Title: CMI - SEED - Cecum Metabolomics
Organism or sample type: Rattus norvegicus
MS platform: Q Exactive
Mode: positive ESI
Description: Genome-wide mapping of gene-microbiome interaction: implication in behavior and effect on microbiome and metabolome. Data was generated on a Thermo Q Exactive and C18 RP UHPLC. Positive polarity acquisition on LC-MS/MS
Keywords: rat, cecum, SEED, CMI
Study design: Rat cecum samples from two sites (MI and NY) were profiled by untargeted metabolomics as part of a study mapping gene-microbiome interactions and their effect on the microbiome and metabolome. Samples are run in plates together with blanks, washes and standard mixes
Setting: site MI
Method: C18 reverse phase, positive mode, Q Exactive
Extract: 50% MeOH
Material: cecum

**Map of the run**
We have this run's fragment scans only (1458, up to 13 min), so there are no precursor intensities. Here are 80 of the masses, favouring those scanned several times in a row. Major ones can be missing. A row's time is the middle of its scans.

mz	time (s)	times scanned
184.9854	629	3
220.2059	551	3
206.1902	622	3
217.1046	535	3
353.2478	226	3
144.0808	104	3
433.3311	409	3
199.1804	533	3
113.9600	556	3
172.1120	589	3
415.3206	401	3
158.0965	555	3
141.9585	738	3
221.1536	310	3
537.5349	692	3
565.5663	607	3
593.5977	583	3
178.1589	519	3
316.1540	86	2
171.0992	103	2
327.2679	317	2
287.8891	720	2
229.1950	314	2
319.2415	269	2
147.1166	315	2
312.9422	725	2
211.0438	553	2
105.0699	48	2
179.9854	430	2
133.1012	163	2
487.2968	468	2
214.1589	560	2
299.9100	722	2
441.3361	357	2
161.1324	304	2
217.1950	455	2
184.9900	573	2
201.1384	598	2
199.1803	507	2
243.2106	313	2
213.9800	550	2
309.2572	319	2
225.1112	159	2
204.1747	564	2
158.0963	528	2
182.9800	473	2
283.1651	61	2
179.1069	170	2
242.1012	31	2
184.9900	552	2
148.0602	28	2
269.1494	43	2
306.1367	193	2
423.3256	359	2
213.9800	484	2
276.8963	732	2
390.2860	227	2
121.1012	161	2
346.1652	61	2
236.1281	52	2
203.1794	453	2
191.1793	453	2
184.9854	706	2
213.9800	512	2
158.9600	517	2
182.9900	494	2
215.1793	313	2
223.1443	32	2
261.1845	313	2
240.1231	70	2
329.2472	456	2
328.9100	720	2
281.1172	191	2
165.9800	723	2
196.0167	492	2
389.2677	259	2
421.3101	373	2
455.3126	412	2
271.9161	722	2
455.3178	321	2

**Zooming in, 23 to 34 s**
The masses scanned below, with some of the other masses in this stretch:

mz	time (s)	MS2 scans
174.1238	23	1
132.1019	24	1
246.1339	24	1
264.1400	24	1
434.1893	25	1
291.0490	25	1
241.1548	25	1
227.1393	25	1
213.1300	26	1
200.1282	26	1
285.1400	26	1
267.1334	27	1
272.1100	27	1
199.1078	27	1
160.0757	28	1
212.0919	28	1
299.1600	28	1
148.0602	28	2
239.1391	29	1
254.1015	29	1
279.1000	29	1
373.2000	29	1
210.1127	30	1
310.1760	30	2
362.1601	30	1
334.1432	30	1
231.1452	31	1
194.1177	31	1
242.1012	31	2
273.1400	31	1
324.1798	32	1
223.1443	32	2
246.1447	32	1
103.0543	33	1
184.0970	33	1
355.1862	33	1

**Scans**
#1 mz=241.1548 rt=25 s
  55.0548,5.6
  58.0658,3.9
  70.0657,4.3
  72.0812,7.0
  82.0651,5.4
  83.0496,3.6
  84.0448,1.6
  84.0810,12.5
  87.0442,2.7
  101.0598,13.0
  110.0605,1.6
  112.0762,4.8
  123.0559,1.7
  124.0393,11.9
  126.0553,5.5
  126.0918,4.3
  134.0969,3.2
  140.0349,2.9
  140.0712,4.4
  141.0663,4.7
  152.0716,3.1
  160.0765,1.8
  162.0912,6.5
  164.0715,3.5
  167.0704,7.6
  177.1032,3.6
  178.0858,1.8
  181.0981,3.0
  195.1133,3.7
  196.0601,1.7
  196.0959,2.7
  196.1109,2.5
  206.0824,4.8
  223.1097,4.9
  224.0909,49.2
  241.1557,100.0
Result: Tentative composition C12H21N2O3+. A better scan would help confirm this.
Peak formulas, by exact mass:
m/z 55.0548 C4H7+
m/z 58.0658 C3H8N+
m/z 70.0657 C4H8N+
m/z 72.0812 C4H10N+
m/z 82.0651 C5H8N+
m/z 83.0496 C5H7O+
m/z 84.0810 C5H10N+
m/z 87.0442 C4H7O2+
m/z 101.0598 C5H9O2+
m/z 112.0762 C6H10NO+
m/z 124.0393 C6H6NO2+
m/z 126.0553 C6H8NO2+
m/z 126.0918 C7H12NO+
m/z 134.0969 C9H12N+
m/z 140.0349 C6H6NO3+
m/z 140.0712 C7H10NO2+
m/z 141.0663 C6H9N2O2+
m/z 162.0912 C10H12NO+
m/z 164.0715 C9H10NO2+
m/z 167.0704 C9H11O3+ (loss of C3H10N2)
m/z 181.0981 C9H13N2O2+ (loss of C3H8O)
m/z 195.1133 C10H15N2O2+ (loss of C2H6O)
m/z 196.0959 C10H14NO3+ (loss of C2H7N)
m/z 241.1557 C12H21N2O3+ precursor

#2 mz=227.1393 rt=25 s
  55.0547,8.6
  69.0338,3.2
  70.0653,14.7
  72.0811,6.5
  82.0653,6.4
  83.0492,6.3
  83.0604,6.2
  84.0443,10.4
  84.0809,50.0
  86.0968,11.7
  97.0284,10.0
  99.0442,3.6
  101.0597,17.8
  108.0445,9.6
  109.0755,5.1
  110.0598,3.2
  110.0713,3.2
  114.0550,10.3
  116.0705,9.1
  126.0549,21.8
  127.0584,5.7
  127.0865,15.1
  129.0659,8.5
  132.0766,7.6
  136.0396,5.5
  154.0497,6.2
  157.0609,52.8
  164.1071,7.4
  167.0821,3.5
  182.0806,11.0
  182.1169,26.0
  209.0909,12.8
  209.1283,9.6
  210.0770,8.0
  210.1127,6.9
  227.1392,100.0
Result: [M+H]+ of C11H18N2O3, probably pentobarbital, CCCC(C)C1(CC)C(=O)NC(=O)NC1=O.
Peak formulas, by exact mass:
m/z 55.0547 C4H7+
m/z 69.0338 C4H5O+
m/z 70.0653 C4H8N+
m/z 72.0811 C4H10N+
m/z 82.0653 C5H8N+
m/z 83.0492 C5H7O+
m/z 83.0604 C4H7N2+
m/z 84.0443 C4H6NO+
m/z 84.0809 C5H10N+
m/z 86.0968 C5H12N+
m/z 97.0284 C5H5O2+
m/z 99.0442 C5H7O2+
m/z 101.0597 C5H9O2+
m/z 108.0445 C6H6NO+
m/z 109.0755 C6H9N2+
m/z 110.0598 C6H8NO+
m/z 114.0550 C5H8NO2+
m/z 116.0705 C5H10NO2+
m/z 126.0549 C6H8NO2+
m/z 127.0865 C6H11N2O+
m/z 129.0659 C5H9N2O2+ (loss of C6H10O)
m/z 154.0497 C7H8NO3+ (loss of C4H11N)
m/z 157.0609 C6H9N2O3+ (piece *C1(CC)C(=O)NC(=O)NC1=O)
m/z 164.1071 C10H14NO+ (loss of CH5NO2)
m/z 167.0821 C8H11N2O2+ (loss of C3H8O)
m/z 182.0806 C9H12NO3+ (loss of C2H7N)
m/z 182.1169 C10H16NO2+ (loss of CH3NO)
m/z 209.1283 C11H17N2O2+ (loss of H2O)
m/z 210.1127 C11H16NO3+ (loss of NH3)
m/z 227.1392 C11H19N2O3+ precursor
Candidates for C11H18N2O3 [M+H]+, with the chance of each:
pentobarbital, CCCC(C)C1(CC)C(=O)NC(=O)NC1=O 82%
something else 18%

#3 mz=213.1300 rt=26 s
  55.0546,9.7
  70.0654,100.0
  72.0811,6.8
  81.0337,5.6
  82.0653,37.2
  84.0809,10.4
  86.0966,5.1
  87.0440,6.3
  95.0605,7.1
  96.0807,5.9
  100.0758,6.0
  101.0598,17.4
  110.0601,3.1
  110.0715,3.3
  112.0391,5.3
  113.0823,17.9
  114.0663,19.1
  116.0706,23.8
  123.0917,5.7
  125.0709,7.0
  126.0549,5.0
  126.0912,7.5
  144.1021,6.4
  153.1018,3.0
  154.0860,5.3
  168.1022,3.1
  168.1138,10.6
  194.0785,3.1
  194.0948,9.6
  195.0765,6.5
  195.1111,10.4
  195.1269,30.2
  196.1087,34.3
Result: By mass alone: 81.0337 C5H5O+, 55.0546 C4H7+. No formula scored well. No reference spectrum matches.

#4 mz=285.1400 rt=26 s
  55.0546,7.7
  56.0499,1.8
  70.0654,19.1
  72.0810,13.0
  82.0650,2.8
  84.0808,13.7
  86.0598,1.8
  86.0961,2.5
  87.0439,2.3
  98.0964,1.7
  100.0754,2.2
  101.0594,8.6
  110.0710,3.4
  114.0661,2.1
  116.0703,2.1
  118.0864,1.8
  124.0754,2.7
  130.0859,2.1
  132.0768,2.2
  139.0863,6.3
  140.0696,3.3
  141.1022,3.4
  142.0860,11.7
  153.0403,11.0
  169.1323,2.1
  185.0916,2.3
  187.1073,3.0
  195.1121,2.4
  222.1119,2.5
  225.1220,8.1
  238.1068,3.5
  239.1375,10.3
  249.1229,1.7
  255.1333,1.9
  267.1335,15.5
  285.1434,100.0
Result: By mass alone: 142.0860 C7H12NO2+, 118.0864 C5H12NO2+, 116.0703 C5H10NO2+, 87.0439 C4H7O2+, 86.0961 C5H12N+, 86.0598 C4H8NO+, 84.0808 C5H10N+, 82.0650 C5H8N+, 72.0810 C4H10N+, 70.0654 C4H8N+, 56.0499 C3H6N+, 55.0546 C4H7+. No formula scored well. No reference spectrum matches.

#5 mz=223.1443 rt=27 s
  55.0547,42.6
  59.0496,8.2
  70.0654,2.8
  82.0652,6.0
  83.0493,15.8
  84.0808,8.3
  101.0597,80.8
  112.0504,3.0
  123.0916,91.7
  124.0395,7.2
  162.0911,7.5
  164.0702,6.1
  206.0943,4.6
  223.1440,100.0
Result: Tentative composition C12H19N2O2+.
Peak formulas, by exact mass:
m/z 55.0547 C4H7+
m/z 59.0496 C3H7O+
m/z 82.0652 C5H8N+
m/z 83.0493 C5H7O+
m/z 84.0808 C5H10N+
m/z 101.0597 C5H9O2+
m/z 123.0916 C7H11N2+
m/z 124.0395 C6H6NO2+ (loss of C6H13N)
m/z 162.0911 C10H12NO+ (loss of C2H7NO)
m/z 164.0702 C9H10NO2+ (loss of C3H9N)
m/z 223.1440 C12H19N2O2+ precursor

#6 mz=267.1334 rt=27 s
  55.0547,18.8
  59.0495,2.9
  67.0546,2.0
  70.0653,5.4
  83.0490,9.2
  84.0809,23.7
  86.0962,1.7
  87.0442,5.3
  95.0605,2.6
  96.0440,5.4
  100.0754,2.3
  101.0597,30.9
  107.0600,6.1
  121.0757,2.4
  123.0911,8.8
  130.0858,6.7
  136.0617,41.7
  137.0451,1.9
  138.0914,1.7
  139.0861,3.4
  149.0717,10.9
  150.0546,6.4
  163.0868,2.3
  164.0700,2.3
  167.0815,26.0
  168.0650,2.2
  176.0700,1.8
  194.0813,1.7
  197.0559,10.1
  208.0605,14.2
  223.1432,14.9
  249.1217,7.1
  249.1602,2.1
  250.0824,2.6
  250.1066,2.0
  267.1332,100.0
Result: Composition C13H19N2O4+; not identified further. Another ion of the same compound would help confirm this.
Peak formulas, by exact mass:
m/z 55.0547 C4H7+
m/z 59.0495 C3H7O+
m/z 67.0546 C5H7+
m/z 70.0653 C4H8N+
m/z 83.0490 C5H7O+
m/z 84.0809 C5H10N+
m/z 86.0962 C5H12N+
m/z 87.0442 C4H7O2+
m/z 95.0605 C5H7N2+
m/z 96.0440 C5H6NO+
m/z 100.0754 C5H10NO+
m/z 101.0597 C5H9O2+
m/z 107.0600 C6H7N2+
m/z 121.0757 C7H9N2+
m/z 123.0911 C7H11N2+
m/z 130.0858 C6H12NO2+
m/z 138.0914 C8H12NO+
m/z 139.0861 C7H11N2O+
m/z 149.0717 C8H9N2O+
m/z 150.0546 C8H8NO2+
m/z 163.0868 C9H11N2O+
m/z 164.0700 C9H10NO2+
m/z 167.0815 C8H11N2O2+
m/z 168.0650 C8H10NO3+ (loss of C5H9NO)
m/z 176.0700 C10H10NO2+ (loss of C3H9NO2)
m/z 194.0813 C10H12NO3+ (loss of C3H7NO)
m/z 197.0559 C8H9N2O4+ (loss of C5H10)
m/z 208.0605 C10H10NO4+ (loss of C3H9N)
m/z 223.1432 C12H19N2O2+ (loss of CO2)
m/z 250.1066 C13H16NO4+ (loss of NH3)
m/z 267.1332 C13H19N2O4+ precursor

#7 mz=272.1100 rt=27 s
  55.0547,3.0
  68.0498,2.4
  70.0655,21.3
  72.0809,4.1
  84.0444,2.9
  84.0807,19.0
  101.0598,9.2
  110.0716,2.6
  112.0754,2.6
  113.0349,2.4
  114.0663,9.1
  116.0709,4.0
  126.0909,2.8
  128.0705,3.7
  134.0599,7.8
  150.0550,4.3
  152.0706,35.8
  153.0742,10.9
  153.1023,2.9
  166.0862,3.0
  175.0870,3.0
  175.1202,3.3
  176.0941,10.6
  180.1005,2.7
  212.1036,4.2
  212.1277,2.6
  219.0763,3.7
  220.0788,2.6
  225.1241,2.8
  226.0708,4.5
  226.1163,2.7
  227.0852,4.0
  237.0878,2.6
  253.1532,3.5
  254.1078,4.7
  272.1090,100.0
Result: Tentative composition C10H19NNaO6+. Another ion of the same compound would help confirm this.
Peak formulas, by exact mass:
m/z 55.0547 C4H7+
m/z 68.0498 C4H6N+
m/z 70.0655 C4H8N+
m/z 72.0809 C4H10N+
m/z 84.0444 C4H6NO+
m/z 84.0807 C5H10N+
m/z 101.0598 C5H9O2+
m/z 112.0754 C6H10NO+
m/z 116.0709 C5H10NO2+
m/z 126.0909 C7H12NO+
m/z 128.0705 C6H10NO2+
m/z 134.0599 C8H8NO+
m/z 150.0550 C8H8NO2+
m/z 152.0706 C8H10NO2+
m/z 166.0862 C9H12NO2+
m/z 220.0788 C6H15NNaO6+ (loss of C4H4)
m/z 272.1090 C10H19NNaO6+ precursor

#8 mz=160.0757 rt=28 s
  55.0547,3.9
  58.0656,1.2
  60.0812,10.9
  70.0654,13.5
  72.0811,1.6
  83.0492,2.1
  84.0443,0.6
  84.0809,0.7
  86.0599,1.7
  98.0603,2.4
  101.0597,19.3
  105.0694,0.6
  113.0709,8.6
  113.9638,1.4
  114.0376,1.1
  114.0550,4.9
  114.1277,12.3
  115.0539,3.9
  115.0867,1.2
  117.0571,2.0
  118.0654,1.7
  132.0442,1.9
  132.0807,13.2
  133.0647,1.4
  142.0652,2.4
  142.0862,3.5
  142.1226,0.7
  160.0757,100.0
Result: Ion C10H10NO+, likely [M+H]+ of C10H9NO; structure open.

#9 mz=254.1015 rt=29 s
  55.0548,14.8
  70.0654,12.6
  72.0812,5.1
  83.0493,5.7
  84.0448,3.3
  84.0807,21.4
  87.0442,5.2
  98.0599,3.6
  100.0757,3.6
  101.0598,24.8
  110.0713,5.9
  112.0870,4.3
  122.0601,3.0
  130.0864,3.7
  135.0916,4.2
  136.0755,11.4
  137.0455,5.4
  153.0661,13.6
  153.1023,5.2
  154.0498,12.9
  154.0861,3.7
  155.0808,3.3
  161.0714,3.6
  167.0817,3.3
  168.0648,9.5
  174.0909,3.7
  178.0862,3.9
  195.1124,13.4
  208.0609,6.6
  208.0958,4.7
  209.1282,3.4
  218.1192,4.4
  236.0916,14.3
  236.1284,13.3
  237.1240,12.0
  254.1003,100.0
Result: Mass differences fit H2O to 236.0916, CH2O2 to 208.0958, C2H6O to 208.0609, C5H8O4 to 122.0601. Tentative formulas, best first: C12H16NO5+, score 0.86. Top candidate: [M+H]+ of C12H15NO5. Under C12H16NO5+: peaks explained: 236.0916 C12H14NO4+, 208.0958 C11H14NO3+, 208.0609 C10H10NO4+, 178.0862 C10H12NO2+, 174.0909 C11H12NO+, 168.0648 C8H10NO3+, 154.0861 C8H12NO2+, 154.0498 C7H8NO3+, 136.0755 C8H10NO+, 130.0864 C6H12NO2+, 122.0601 C7H8NO+, 101.0598 C5H9O2+, 100.0757 C5H10NO+, 98.0599 C5H8NO+, 87.0442 C4H7O2+, 84.0807 C5H10N+, 84.0448 C4H6NO+, 83.0493 C5H7O+, 72.0812 C4H10N+, 70.0654 C4H8N+, 55.0548 C4H7+. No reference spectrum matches.

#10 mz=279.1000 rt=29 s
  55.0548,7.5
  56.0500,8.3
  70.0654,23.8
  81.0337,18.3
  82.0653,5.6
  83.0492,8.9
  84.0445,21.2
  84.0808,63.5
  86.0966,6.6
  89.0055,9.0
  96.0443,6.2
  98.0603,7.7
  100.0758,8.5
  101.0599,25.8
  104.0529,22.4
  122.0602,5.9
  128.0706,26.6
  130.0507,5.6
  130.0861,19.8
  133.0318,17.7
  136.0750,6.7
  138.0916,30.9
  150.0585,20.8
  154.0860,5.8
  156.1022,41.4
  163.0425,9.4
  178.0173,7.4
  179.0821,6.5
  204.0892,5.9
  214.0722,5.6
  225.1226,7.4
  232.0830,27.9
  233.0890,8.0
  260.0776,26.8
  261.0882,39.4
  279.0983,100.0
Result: Mass differences fit C5H7NO3 to 150.0585. By mass alone: 156.1022 C8H14NO2+, 138.0916 C8H12NO+, 130.0861 C6H12NO2+, 128.0706 C6H10NO2+, 122.0602 C7H8NO+, 101.0599 C5H9O2+, 100.0758 C5H10NO+, 98.0603 C5H8NO+, 96.0443 C5H6NO+, 86.0966 C5H12N+, 84.0808 C5H10N+, 84.0445 C4H6NO+, 83.0492 C5H7O+, 82.0653 C5H8N+, 81.0337 C5H5O+, 70.0654 C4H8N+, 56.0500 C3H6N+, 55.0548 C4H7+. No formula scored well. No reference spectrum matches.

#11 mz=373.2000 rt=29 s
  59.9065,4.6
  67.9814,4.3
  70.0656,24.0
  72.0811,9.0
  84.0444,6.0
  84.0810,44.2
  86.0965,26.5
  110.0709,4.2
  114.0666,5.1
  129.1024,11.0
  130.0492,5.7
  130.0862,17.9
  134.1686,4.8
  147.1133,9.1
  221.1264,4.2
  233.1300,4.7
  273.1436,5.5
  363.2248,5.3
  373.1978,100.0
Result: By mass alone: 147.1133 C6H15N2O2+, 130.0862 C6H12NO2+, 130.0492 C5H8NO3+, 129.1024 C6H13N2O+, 110.0709 C5H8N3+, 86.0965 C5H12N+, 84.0810 C5H10N+, 84.0444 C4H6NO+, 72.0811 C4H10N+, 70.0656 C4H8N+. No formula scored well. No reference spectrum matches.

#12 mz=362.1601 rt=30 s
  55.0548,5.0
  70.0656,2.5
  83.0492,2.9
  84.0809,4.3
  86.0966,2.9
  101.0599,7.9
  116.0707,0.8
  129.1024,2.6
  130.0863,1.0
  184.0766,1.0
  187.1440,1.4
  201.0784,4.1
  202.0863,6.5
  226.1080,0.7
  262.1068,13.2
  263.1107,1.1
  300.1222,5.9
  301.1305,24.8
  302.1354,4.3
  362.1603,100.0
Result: By mass alone: 129.1024 C6H13N2O+, 101.0599 C5H9O2+, 86.0966 C5H12N+, 84.0809 C5H10N+, 83.0492 C5H7O+, 70.0656 C4H8N+, 55.0548 C4H7+. No formula scored well. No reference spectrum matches.

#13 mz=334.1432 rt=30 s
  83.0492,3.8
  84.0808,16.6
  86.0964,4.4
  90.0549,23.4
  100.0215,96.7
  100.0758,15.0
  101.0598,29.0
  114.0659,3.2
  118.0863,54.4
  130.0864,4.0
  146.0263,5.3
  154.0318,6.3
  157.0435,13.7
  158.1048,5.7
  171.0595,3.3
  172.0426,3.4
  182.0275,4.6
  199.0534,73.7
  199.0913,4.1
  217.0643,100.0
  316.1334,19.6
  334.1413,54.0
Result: Mass differences fit H2O to 316.1334. By mass alone: 118.0863 C5H12NO2+, 101.0598 C5H9O2+, 100.0758 C5H10NO+, 90.0549 C3H8NO2+, 84.0808 C5H10N+. Tentative formulas, best first: C13H24N3O5S+, score 0.40. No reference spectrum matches.

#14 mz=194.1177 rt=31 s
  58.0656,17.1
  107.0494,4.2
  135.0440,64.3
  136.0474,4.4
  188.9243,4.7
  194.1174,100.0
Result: [M]+ of C11H16NO2; best candidate, uncertain: (4-carboxyphenyl)methyl-trimethylazanium, C[N+](C)(C)Cc1ccc(C(=O)O)cc1.
Peak formulas, by exact mass:
m/z 58.0656 C3H8N+
m/z 107.0494 C7H7O+ (loss of C4H9NO)
m/z 135.0440 C8H7O2+ (loss of C3H9N)
m/z 194.1174 C11H16NO2+ precursor
Candidates for C11H16NO2 [M]+, with the chance of each:
(4-carboxyphenyl)methyl-trimethylazanium, C[N+](C)(C)Cc1ccc(C(=O)O)cc1 57%
(3-carboxyphenyl)methyl-trimethylazanium, C[N+](C)(C)Cc1cccc(C(=O)O)c1 6%
something else 37%

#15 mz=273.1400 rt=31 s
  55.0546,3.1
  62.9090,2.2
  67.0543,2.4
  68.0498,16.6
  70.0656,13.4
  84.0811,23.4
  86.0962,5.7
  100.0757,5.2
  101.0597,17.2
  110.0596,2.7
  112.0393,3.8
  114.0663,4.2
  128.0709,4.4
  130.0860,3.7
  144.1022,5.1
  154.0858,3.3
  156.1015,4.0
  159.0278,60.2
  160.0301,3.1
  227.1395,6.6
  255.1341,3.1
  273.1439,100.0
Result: By mass alone: 144.1022 C7H14NO2+, 130.0860 C6H12NO2+, 128.0709 C6H10NO2+, 114.0663 C4H8N3O+, 86.0962 C5H12N+, 84.0811 C5H10N+, 70.0656 C4H8N+, 68.0498 C4H6N+, 55.0546 C4H7+. No formula scored well. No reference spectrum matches.

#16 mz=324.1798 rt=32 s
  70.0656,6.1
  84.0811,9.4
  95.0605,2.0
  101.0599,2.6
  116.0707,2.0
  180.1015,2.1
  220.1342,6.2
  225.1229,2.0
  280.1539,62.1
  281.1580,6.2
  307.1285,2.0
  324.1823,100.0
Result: Tentative formulas, best first: C17H26NO5+, score 0.66. Under C17H26NO5+: peaks explained: 280.1539 C15H22NO4+, 101.0599 C5H9O2+, 84.0811 C5H10N+, 70.0656 C4H8N+. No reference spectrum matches.

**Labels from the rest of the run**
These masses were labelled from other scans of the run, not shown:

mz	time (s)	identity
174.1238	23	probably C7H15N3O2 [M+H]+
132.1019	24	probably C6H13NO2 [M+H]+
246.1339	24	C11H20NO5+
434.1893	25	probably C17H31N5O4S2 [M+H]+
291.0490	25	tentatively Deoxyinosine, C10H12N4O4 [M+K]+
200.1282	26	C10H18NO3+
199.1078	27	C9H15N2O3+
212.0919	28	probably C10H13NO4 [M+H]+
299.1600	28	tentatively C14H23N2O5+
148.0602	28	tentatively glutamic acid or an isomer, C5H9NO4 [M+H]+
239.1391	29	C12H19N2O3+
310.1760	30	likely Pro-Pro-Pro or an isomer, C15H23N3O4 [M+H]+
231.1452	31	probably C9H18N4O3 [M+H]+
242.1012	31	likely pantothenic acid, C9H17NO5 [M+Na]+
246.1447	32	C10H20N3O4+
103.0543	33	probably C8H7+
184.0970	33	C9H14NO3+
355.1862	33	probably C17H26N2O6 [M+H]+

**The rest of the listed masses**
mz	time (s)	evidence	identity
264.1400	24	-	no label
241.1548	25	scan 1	tentatively C12H21N2O3+
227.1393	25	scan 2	likely pentobarbital, C11H18N2O3 [M+H]+
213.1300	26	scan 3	no label
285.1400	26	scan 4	no label
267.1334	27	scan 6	probably C13H19N2O4+
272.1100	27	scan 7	tentatively C10H19NNaO6+
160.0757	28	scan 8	probably C10H9NO [M+H]+
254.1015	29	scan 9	no label
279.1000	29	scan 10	no label
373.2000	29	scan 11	no label
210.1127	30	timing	probably [M+H-NH3]+ of the molecule that gives 227.1393 (likely pentobarbital)
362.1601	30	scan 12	no label
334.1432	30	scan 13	no label
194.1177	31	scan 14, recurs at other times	tentatively (4-carboxyphenyl)methyl-trimethylazanium, C11H16NO2 [M]+, usually a lab contaminant (perhaps background, or a peak's tail)
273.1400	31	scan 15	no label
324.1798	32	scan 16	no label
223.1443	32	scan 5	tentatively C12H19N2O2+

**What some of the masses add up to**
- At 25 s, 2 masses probably come from one molecule, likely pentobarbital (C11H18N2O3): 227.1393 [M+H]+ and 210.1127 [M+H-NH3]+.